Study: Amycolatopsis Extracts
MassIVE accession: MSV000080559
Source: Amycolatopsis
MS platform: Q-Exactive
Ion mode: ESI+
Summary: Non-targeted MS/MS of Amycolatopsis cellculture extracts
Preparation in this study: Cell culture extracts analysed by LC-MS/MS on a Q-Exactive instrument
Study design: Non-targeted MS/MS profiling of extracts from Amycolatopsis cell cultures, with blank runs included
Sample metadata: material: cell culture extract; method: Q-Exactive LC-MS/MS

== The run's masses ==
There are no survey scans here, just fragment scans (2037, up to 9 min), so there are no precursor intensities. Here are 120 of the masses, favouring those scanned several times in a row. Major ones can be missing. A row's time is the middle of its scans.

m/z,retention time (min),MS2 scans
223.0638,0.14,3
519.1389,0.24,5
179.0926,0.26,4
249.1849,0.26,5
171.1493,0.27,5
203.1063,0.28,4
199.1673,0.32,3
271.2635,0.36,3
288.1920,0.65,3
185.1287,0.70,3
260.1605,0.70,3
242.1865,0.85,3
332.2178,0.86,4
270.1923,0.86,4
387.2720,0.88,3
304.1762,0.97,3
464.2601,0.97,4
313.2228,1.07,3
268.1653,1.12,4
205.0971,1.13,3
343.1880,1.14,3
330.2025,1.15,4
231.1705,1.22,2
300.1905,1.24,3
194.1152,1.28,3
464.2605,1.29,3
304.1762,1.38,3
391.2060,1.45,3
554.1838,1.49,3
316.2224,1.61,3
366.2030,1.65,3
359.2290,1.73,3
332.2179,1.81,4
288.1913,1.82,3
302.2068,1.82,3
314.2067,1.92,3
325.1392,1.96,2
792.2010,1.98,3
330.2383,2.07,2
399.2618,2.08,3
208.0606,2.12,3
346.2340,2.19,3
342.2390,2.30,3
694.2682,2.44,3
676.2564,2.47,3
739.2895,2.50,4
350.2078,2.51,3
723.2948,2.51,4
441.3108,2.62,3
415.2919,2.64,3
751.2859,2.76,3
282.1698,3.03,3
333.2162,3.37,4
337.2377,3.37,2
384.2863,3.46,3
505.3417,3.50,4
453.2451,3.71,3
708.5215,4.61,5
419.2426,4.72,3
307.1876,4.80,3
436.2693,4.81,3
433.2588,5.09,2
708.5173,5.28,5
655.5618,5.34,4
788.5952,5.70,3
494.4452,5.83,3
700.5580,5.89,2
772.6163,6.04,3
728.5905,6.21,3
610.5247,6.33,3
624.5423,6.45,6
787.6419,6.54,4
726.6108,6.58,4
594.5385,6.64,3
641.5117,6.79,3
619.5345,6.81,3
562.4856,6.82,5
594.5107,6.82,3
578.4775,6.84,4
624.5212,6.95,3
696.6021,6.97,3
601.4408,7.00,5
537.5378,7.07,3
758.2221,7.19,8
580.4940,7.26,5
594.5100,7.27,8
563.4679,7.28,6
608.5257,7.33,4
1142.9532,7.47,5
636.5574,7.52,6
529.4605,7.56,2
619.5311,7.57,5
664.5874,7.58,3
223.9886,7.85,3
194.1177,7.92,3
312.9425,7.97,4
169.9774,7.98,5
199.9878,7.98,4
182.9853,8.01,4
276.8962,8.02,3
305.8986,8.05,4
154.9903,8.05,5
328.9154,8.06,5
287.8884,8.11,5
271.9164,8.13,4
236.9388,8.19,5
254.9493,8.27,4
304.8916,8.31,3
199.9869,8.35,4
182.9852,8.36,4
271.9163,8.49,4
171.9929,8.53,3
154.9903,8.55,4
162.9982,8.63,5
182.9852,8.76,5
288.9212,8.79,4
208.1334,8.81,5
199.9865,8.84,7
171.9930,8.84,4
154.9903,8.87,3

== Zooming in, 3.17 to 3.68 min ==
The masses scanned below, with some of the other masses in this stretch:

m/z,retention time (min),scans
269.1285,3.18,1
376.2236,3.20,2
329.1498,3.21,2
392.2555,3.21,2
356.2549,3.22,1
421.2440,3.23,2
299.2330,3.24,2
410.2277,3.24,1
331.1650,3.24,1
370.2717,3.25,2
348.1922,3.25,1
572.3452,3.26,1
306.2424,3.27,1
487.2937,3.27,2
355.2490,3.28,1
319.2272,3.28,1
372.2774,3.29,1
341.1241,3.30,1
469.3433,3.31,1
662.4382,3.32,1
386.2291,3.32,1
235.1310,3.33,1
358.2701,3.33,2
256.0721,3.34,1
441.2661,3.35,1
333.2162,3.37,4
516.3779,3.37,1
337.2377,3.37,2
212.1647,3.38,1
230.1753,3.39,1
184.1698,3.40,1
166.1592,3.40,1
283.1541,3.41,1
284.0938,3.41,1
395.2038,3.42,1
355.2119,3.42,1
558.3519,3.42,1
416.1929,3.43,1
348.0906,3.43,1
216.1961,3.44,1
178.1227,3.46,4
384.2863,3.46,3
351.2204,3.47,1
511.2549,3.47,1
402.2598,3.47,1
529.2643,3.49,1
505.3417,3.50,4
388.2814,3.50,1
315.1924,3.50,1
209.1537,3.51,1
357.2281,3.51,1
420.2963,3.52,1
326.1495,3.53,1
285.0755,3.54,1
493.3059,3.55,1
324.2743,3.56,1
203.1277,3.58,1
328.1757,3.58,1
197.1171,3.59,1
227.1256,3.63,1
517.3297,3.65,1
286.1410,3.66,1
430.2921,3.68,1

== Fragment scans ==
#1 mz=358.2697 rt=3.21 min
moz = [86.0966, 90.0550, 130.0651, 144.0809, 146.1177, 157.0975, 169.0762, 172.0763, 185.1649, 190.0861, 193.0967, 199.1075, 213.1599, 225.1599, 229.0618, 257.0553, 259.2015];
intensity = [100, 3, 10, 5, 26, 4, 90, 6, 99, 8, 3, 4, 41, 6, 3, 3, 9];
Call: Likely formula C18H35N3O4 ([M+H]+, ion C18H36N3O4+). Estimated probability 0.93. Class: Polypeptides.
Peaks: 259.2015 C13H27N2O3+ loss of C5H9NO; 225.1599 C12H21N2O2+; 213.1599 C11H21N2O2+; 190.0861 C11H12NO2+; 185.1649 C10H21N2O+; 172.0763 C11H10NO+; 169.0762 C11H9N2+; 157.0975 C7H13N2O2+; 146.1177 C7H16NO2+; 144.0809 C10H10N+; 130.0651 C9H8N+; 86.0966 C5H12N+

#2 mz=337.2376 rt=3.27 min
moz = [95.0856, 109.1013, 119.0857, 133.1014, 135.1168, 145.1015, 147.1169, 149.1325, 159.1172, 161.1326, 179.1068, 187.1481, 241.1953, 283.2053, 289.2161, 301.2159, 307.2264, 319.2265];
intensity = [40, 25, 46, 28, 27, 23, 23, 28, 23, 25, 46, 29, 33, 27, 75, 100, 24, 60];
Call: Composition C20H33O4+; not identified further. Estimated probability 1.00.
Peaks: 319.2265 C20H31O3+ loss of H2O; 307.2264 C19H31O3+ loss of CH2O; 301.2159 C20H29O2+ loss of 2 H2O; 289.2161 C19H29O2+ loss of CH4O2; 283.2053 C20H27O+ loss of 3 H2O; 241.1953 C18H25+; 187.1481 C14H19+; 179.1068 C11H15O2+; 161.1326 C12H17+; 159.1172 C12H15+; 149.1325 C11H17+; 147.1169 C11H15+; 145.1015 C11H13+; 135.1168 C10H15+; 133.1014 C10H13+; 119.0857 C9H11+; 109.1013 C8H13+; 95.0856 C7H11+

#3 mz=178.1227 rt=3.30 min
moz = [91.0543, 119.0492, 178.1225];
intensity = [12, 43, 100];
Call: Composition C11H16NO+; not identified further. May be an in-source fragment. Estimated probability 0.99.
Peaks: 178.1225 C11H16NO+ precursor; 119.0492 C8H7O+ loss of C3H9N; 91.0543 C7H7+ loss of C4H9NO

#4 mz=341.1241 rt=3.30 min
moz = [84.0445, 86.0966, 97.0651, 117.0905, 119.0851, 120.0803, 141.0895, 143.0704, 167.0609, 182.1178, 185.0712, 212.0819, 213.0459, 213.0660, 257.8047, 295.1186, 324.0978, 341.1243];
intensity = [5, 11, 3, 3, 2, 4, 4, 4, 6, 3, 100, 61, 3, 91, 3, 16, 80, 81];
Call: Likely formula C17H16N4O4 ([M+H]+, ion C17H17N4O4+). Estimated probability 0.98.
Peaks: 341.1243 C17H17N4O4+ precursor; 324.0978 C17H14N3O4+ loss of NH3; 295.1186 C16H15N4O2+ loss of CH2O2; 213.0660 C12H9N2O2+; 212.0819 C12H10N3O+; 185.0712 C11H9N2O+; 167.0609 C11H7N2+; 84.0445 C4H6NO+
Structure candidates for C17H16N4O4 [M+H]+, most likely first: 11% NC(=O)CCC(NC(=O)c1cc2c(cn1)[nH]c1ccccc12)C(=O)O; 9% NC(=O)CCC(NC(=O)c1nccc2c1[nH]c1ccccc12)C(=O)O (in silico); 80% other

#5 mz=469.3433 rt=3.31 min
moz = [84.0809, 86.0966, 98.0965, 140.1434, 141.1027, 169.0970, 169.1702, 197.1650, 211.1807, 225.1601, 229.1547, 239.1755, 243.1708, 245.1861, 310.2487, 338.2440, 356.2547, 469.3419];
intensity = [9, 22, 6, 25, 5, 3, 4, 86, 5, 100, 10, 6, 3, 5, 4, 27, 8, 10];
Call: Candidate ion formulas, none certain: C29H45N2O3+, score 0.42. By mass alone: 140.1434 C9H18N+, 98.0965 C6H12N+, 86.0966 C5H12N+, 84.0809 C5H10N+.

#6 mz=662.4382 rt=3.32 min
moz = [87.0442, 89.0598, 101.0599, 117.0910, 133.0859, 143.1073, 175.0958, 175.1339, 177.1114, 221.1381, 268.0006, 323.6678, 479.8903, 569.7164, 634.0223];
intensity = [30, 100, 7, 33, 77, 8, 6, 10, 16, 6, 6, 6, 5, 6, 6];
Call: Candidate ion formulas, none certain: C36H60N3O8+, score 0.17. By mass alone: 143.1073 C8H15O2+, 133.0859 C6H13O3+, 117.0910 C6H13O2+, 101.0599 C5H9O2+, 89.0598 C4H9O2+, 87.0442 C4H7O2+.

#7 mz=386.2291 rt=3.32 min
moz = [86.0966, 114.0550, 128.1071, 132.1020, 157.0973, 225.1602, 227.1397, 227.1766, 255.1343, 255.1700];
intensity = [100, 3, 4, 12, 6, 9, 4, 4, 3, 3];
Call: Tentative composition C18H32N3O6+. Estimated probability 0.64.
Peaks: 227.1397 C11H19N2O3+; 225.1602 C12H21N2O2+; 157.0973 C7H13N2O2+; 132.1020 C6H14NO2+; 86.0966 C5H12N+

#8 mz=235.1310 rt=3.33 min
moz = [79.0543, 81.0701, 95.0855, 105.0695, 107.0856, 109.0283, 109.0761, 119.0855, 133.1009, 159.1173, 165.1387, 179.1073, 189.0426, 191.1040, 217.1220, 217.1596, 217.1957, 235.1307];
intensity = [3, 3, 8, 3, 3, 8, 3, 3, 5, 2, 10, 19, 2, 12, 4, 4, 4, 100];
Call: Composition C12H20NaO3+; not identified further. Another ion of the same compound would help confirm this. Estimated probability 0.94.
Peaks: 235.1307 C12H20NaO3+ precursor; 191.1040 C10H16NaO2+ loss of C2H4O; 179.1073 C11H15O2+; 159.1173 C12H15+; 133.1009 C10H13+; 119.0855 C9H11+; 109.0283 C6H5O2+; 107.0856 C8H11+; 105.0695 C8H9+; 95.0855 C7H11+; 81.0701 C6H9+; 79.0543 C6H7+

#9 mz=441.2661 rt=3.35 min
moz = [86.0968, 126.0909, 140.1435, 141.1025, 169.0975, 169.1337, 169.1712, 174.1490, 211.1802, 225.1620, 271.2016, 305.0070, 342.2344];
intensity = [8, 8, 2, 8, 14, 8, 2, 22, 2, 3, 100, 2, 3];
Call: By mass alone: 174.1490 C9H20NO2+, 169.1337 C9H17N2O+, 169.0975 C8H13N2O2+, 141.1025 C7H13N2O+, 86.0968 C5H12N+.

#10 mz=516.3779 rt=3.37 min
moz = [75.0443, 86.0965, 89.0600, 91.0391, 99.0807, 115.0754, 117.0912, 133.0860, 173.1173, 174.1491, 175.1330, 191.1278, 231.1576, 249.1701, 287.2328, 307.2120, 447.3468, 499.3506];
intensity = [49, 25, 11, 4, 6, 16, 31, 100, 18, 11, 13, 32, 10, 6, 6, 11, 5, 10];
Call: Composition C24H54NO10+; not identified further. Estimated probability 0.96.
Peaks: 249.1701 C12H25O5+; 191.1278 C9H19O4+; 175.1330 C9H19O3+; 174.1491 C9H20NO2+; 173.1173 C9H17O3+; 133.0860 C6H13O3+; 117.0912 C6H13O2+; 115.0754 C6H11O2+; 99.0807 C6H11O+; 89.0600 C4H9O2+; 75.0443 C3H7O2+

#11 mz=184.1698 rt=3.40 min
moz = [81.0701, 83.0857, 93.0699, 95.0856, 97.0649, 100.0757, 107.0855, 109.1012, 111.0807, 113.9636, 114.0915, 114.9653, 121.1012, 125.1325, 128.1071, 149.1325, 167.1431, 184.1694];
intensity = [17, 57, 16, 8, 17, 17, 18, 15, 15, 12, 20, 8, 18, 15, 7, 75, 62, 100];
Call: Composition C11H22NO+; not identified further. Estimated probability 1.00.
Peaks: 184.1694 C11H22NO+ precursor; 167.1431 C11H19O+ loss of NH3; 149.1325 C11H17+ loss of H2O + NH3; 128.1071 C7H14NO+ loss of C4H8; 125.1325 C9H17+ loss of C2H5NO; 121.1012 C9H13+; 114.0915 C6H12NO+ loss of C5H10; 111.0807 C7H11O+ loss of C4H11N; 109.1012 C8H13+ loss of C3H9NO; 107.0855 C8H11+; 100.0757 C5H10NO+ loss of C6H12; 97.0649 C6H9O+ loss of C5H13N; 95.0856 C7H11+ loss of C4H11NO; 93.0699 C7H9+; 83.0857 C6H11+; 81.0701 C6H9+

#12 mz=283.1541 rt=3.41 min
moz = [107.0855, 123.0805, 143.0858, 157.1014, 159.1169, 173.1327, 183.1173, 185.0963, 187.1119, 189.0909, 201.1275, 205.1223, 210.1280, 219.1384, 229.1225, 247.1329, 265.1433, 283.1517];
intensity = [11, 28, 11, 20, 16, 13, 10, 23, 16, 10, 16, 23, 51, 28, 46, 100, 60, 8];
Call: Likely formula C15H22O5 ([M+H]+, ion C15H23O5+). Estimated probability 0.92.
Peaks: 283.1517 C15H23O5+ precursor; 265.1433 C15H21O4+ loss of H2O; 247.1329 C15H19O3+ loss of 2 H2O; 229.1225 C15H17O2+ loss of 3 H2O; 219.1384 C14H19O2+ loss of CH2O2 + H2O; 205.1223 C13H17O2+ loss of C2H6O3; 201.1275 C14H17O+; 189.0909 C12H13O2+; 187.1119 C13H15O+; 185.0963 C13H13O+; 183.1173 C14H15+; 173.1327 C13H17+; 159.1169 C12H15+; 157.1014 C12H13+; 143.0858 C11H11+; 123.0805 C8H11O+; 107.0855 C8H11+
Structure candidates for C15H22O5 [M+H]+, most likely first: 42% CC1CC(=CCC(CC(=O)O)CC(=O)O)C(=O)C(C)C1; 5% 3,4-dimethyl-5-carboxypropyl-2-furanpentanoic acid, Cc1c(CCCCC(=O)O)oc(CCCC(=O)O)c1C; 4% artemisinin, CC1CCC2C(C)C(=O)OC3OC4(C)CCC1C32OO4; 49% other

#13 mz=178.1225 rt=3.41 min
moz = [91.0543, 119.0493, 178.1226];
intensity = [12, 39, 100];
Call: Composition C11H16NO+; not identified further. Estimated probability 0.99.
Peaks: 178.1226 C11H16NO+ precursor; 119.0493 C8H7O+ loss of C3H9N; 91.0543 C7H7+ loss of C4H9NO
Structure candidates for C11H16NO [M]+, most likely first: 19% trimethyl(phenacyl)azanium, C[N+](C)(C)CC(=O)c1ccccc1; 6% [(E)-2-(4-hydroxyphenyl)ethenyl]-trimethylazanium, C[N+](C)(C)C=Cc1ccc(O)cc1; 6% trimethyl-(4-methylbenzoyl)azanium, Cc1ccc(C(=O)[N+](C)(C)C)cc1; 4% (2-formylphenyl)methyl-trimethylazanium, C[N+](C)(C)Cc1ccccc1C=O; 65% other

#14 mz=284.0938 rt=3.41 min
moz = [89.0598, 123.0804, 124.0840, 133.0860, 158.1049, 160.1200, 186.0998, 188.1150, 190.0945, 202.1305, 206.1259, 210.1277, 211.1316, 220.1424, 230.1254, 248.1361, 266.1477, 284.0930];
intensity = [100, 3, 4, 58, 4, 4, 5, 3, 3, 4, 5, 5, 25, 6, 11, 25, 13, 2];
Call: By mass alone: 133.0860 C6H13O3+, 89.0598 C4H9O2+.

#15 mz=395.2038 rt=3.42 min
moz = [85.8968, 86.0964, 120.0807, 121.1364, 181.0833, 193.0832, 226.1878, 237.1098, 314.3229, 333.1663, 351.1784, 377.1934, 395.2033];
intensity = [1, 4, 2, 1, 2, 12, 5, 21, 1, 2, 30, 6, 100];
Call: Candidate ion formulas, none certain: C17H35N2O4S2+, score 0.26. Mass differences fit H2O to 377.1934. By mass alone: 120.0807 C8H10N+, 86.0964 C5H12N+.

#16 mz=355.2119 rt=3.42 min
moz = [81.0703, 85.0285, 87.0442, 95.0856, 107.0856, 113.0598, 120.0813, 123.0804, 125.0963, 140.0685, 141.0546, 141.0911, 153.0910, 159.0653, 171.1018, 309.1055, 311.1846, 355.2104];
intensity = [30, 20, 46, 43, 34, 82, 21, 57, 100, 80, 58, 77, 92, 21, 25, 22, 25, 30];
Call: Candidate ion formulas, none certain: C19H31O6+, score 0.47. By mass alone: 171.1018 C9H15O3+, 141.0911 C8H13O2+, 141.0546 C7H9O3+, 125.0963 C8H13O+, 123.0804 C8H11O+, 120.0813 C8H10N+, 113.0598 C6H9O2+, 107.0856 C8H11+, 95.0856 C7H11+, 87.0442 C4H7O2+, 85.0285 C4H5O2+, 81.0703 C6H9+.

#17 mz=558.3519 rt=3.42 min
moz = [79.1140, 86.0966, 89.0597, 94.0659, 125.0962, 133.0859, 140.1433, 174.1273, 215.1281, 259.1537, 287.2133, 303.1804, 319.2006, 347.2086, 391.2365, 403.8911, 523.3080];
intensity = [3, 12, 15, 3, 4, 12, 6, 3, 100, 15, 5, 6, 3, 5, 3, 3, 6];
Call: Likely formula C25H48O12 ([M+NH4]+, ion C25H52NO12+). Estimated probability 0.97.
Peaks: 303.1804 C15H27O6+; 259.1537 C13H23O5+; 215.1281 C11H19O4+; 133.0859 C6H13O3+; 125.0962 C8H13O+; 89.0597 C4H9O2+
Structure candidates for C25H48O12 [M+NH4]+, most likely first: 13% O=C(O)CCCCCCCC(=O)OCCOCCOCCOCCOCCOCCOCCOCCO (in silico); 9% O=C(CCCCCCCC(=O)OCCOCCOCCOCCO)OCCOCCOCCOCCO (in silico); 78% other

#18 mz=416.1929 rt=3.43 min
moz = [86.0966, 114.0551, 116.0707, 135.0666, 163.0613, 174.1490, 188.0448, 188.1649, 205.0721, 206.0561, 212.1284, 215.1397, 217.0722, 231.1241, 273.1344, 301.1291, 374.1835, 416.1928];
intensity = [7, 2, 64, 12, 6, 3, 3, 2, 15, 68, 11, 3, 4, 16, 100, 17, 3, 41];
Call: Likely formula C20H25N5O5 ([M+H]+, ion C20H26N5O5+). Estimated probability 0.96.
Peaks: 416.1928 C20H26N5O5+ precursor; 301.1291 C15H17N4O3+; 273.1344 C14H17N4O2+; 231.1241 C12H15N4O+; 212.1284 C11H18NO3+; 206.0561 C9H8N3O3+; 205.0721 C9H9N4O2+; 163.0613 C7H7N4O+; 135.0666 C6H7N4+; 116.0707 C5H10NO2+; 86.0966 C5H12N+

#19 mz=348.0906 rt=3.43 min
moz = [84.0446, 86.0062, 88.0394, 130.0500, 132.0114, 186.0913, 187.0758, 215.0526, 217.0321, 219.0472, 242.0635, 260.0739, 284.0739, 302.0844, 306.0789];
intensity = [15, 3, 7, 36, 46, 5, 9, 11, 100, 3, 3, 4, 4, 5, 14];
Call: Candidate ion formulas, none certain: C17H18NO5S+, score 0.87. Top candidate: [M+H]+ of C17H17NO5S. If C17H18NO5S+: assigned ions: 306.0789 C15H16NO4S+, 302.0844 C16H16NO3S+, 284.0739 C16H14NO2S+, 217.0321 C12H9O2S+, 215.0526 C13H11OS+, 187.0758 C12H11O2+, 186.0913 C12H12NO+, 132.0114 C4H6NO2S+, 130.0500 C5H8NO3+, 88.0394 C3H6NO2+, 84.0446 C4H6NO+.

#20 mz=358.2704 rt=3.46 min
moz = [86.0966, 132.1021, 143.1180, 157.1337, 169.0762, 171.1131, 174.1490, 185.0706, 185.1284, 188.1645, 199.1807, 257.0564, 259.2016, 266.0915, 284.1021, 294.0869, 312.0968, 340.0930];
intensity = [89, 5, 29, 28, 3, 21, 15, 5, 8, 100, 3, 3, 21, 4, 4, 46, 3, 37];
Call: Likely formula C18H35N3O4 ([M+H]+, ion C18H36N3O4+). Estimated probability 0.95.
Peaks: 259.2016 C13H27N2O3+ loss of C5H9NO; 188.1645 C10H22NO2+; 185.1284 C9H17N2O2+; 174.1490 C9H20NO2+; 171.1131 C8H15N2O2+; 157.1337 C8H17N2O+; 143.1180 C7H15N2O+; 132.1021 C6H14NO2+; 86.0966 C5H12N+

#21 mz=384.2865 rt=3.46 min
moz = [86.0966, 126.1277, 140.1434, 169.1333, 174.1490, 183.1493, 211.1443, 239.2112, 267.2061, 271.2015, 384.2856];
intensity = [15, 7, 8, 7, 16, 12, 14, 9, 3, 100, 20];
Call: Likely formula C20H37N3O4 ([M+H]+, ion C20H38N3O4+). Estimated probability 0.95.
Peaks: 384.2856 C20H38N3O4+ precursor; 271.2015 C14H27N2O3+; 239.2112 C14H27N2O+; 211.1443 C11H19N2O2+; 183.1493 C10H19N2O+; 174.1490 C9H20NO2+; 169.1333 C9H17N2O+; 140.1434 C9H18N+; 126.1277 C8H16N+; 86.0966 C5H12N+

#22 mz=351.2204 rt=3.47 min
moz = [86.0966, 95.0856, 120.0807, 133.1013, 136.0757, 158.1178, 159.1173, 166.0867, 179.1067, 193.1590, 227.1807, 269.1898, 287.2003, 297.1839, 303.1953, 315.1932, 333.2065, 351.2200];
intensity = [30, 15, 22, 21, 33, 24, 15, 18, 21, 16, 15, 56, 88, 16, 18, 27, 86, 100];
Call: By mass alone: 159.1173 C12H15+, 136.0757 C8H10NO+, 133.1013 C10H13+, 120.0807 C8H10N+, 95.0856 C7H11+, 86.0966 C5H12N+.

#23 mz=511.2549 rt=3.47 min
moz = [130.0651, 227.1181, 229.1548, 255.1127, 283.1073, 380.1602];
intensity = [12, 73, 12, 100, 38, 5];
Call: Likely formula C27H34N4O6 ([M+H]+, ion C27H35N4O6+). Estimated probability 0.95.
Peaks: 380.1602 C21H22N3O4+; 283.1073 C16H15N2O3+; 255.1127 C15H15N2O2+; 229.1548 C11H21N2O3+; 227.1181 C14H15N2O+; 130.0651 C9H8N+

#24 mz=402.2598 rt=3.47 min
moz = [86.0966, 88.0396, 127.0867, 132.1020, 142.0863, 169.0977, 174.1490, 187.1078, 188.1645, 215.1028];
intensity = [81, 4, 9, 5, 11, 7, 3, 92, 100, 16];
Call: Likely formula C19H35N3O6 ([M+H]+, ion C19H36N3O6+). Estimated probability 0.99. Class: Polypeptides.
Peaks: 215.1028 C9H15N2O4+; 188.1645 C10H22NO2+; 187.1078 C8H15N2O3+; 169.0977 C8H13N2O2+; 142.0863 C7H12NO2+; 132.1020 C6H14NO2+; 127.0867 C6H11N2O+; 86.0966 C5H12N+

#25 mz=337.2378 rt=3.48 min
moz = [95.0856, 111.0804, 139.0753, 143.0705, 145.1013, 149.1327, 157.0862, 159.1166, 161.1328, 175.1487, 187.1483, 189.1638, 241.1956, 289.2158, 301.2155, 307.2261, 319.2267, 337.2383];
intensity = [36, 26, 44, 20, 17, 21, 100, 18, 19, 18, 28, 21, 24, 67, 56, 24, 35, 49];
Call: Composition C20H33O4+; not identified further. Estimated probability 1.00.
Peaks: 337.2383 C20H33O4+ precursor; 319.2267 C20H31O3+ loss of H2O; 307.2261 C19H31O3+ loss of CH2O; 301.2155 C20H29O2+ loss of 2 H2O; 289.2158 C19H29O2+ loss of CH4O2; 241.1956 C18H25+; 189.1638 C14H21+; 187.1483 C14H19+; 175.1487 C13H19+; 161.1328 C12H17+; 159.1166 C12H15+; 157.0862 C8H13O3+; 149.1327 C11H17+; 145.1013 C11H13+; 143.0705 C7H11O3+; 139.0753 C8H11O2+; 111.0804 C7H11O+; 95.0856 C7H11+

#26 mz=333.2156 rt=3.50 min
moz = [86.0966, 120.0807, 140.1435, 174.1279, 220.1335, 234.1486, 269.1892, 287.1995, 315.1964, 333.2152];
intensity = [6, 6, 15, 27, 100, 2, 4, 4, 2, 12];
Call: By mass alone: 174.1279 C12H16N+, 140.1435 C9H18N+, 120.0807 C8H10N+, 86.0966 C5H12N+.

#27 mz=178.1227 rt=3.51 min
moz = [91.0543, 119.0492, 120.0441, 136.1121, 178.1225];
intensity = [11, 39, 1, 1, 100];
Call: Composition C11H16NO+; not identified further. Estimated probability 1.00.
Peaks: 178.1225 C11H16NO+ precursor; 119.0492 C8H7O+ loss of C3H9N; 91.0543 C7H7+ loss of C4H9NO

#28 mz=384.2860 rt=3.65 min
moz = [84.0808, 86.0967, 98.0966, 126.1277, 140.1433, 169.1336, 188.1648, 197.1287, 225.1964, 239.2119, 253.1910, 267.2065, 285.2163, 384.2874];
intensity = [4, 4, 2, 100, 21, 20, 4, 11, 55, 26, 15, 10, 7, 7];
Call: Likely formula C20H37N3O4 ([M+H]+, ion C20H38N3O4+). Estimated probability 0.76.
Peaks: 384.2874 C20H38N3O4+ precursor; 285.2163 C15H29N2O3+ loss of C5H9NO; 267.2065 C15H27N2O2+; 253.1910 C14H25N2O2+; 239.2119 C14H27N2O+; 225.1964 C13H25N2O+; 197.1287 C10H17N2O2+; 169.1336 C9H17N2O+; 140.1433 C9H18N+; 126.1277 C8H16N+

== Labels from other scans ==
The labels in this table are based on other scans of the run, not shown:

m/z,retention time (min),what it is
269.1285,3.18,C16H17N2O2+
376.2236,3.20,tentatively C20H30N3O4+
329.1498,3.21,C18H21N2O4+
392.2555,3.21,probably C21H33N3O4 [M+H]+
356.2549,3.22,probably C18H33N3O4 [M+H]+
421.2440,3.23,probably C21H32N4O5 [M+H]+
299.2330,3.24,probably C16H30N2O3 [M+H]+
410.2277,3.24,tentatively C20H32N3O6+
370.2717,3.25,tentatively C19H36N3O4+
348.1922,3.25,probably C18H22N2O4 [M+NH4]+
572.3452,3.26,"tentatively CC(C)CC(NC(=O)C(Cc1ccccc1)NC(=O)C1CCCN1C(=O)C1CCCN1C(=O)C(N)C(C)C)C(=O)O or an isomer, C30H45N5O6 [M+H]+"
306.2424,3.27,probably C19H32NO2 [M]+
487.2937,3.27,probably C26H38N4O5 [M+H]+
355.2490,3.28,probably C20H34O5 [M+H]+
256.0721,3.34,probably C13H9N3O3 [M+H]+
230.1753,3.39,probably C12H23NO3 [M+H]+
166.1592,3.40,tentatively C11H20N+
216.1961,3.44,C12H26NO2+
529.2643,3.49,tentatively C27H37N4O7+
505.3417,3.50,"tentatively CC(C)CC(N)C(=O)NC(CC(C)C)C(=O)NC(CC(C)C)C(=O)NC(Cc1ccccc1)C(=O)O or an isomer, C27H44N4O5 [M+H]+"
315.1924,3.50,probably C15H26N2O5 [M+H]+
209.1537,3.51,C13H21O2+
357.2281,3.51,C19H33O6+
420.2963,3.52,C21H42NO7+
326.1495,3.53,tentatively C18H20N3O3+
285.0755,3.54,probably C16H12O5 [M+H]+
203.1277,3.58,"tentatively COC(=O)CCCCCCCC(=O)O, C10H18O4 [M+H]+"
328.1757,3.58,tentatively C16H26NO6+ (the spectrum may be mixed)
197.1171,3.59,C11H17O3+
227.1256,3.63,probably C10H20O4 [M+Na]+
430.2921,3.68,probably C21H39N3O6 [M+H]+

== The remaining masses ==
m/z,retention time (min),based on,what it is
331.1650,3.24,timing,probably [M+H]+ of the molecule that gives 348.1922 (C18H22N2O4)
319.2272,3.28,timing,probably [M+H-2H2O]+ of the molecule that gives 355.2490 (C20H34O5)
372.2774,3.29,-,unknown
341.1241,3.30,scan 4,probably C17H16N4O4 [M+H]+
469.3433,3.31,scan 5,unknown
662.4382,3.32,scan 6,unknown
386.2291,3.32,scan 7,tentatively C18H32N3O6+
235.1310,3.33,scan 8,probably C12H20NaO3+
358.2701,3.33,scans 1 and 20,probably C18H35N3O4 [M+H]+
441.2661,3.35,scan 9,unknown
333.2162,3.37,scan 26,unknown
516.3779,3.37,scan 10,C24H54NO10+
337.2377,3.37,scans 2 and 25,C20H33O4+
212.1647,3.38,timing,probably [M+H-H2O]+ of the molecule that gives 230.1753 (C12H23NO3)
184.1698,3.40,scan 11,C11H22NO+
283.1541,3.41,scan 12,probably C15H22O5 [M+H]+
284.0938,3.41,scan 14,unknown
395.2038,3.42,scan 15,unknown
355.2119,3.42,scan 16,unknown
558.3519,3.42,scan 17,probably C25H48O12 [M+NH4]+
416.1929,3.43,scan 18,probably C20H25N5O5 [M+H]+
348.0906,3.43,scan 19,unknown
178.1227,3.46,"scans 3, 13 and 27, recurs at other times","C11H16NO+ (perhaps background, or a peak's tail)"
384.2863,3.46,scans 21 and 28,probably C20H37N3O4 [M+H]+
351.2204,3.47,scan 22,unknown
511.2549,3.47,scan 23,probably C27H34N4O6 [M+H]+
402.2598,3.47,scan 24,probably C19H35N3O6 [M+H]+
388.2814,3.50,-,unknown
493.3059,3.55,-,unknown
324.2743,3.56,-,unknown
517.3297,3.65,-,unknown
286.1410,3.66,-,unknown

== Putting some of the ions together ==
- At 3.25 min, 2 masses probably come from one molecule, C18H22N2O4: 348.1922 [M+NH4]+ and 331.1650 [M+H]+.
- At 3.28 min, 2 masses probably come from one molecule, C20H34O5: 355.2490 [M+H]+ and 319.2272 [M+H-2H2O]+.
- At 3.39 min, 2 masses probably come from one molecule, C12H23NO3: 230.1753 [M+H]+ and 212.1647 [M+H-H2O]+.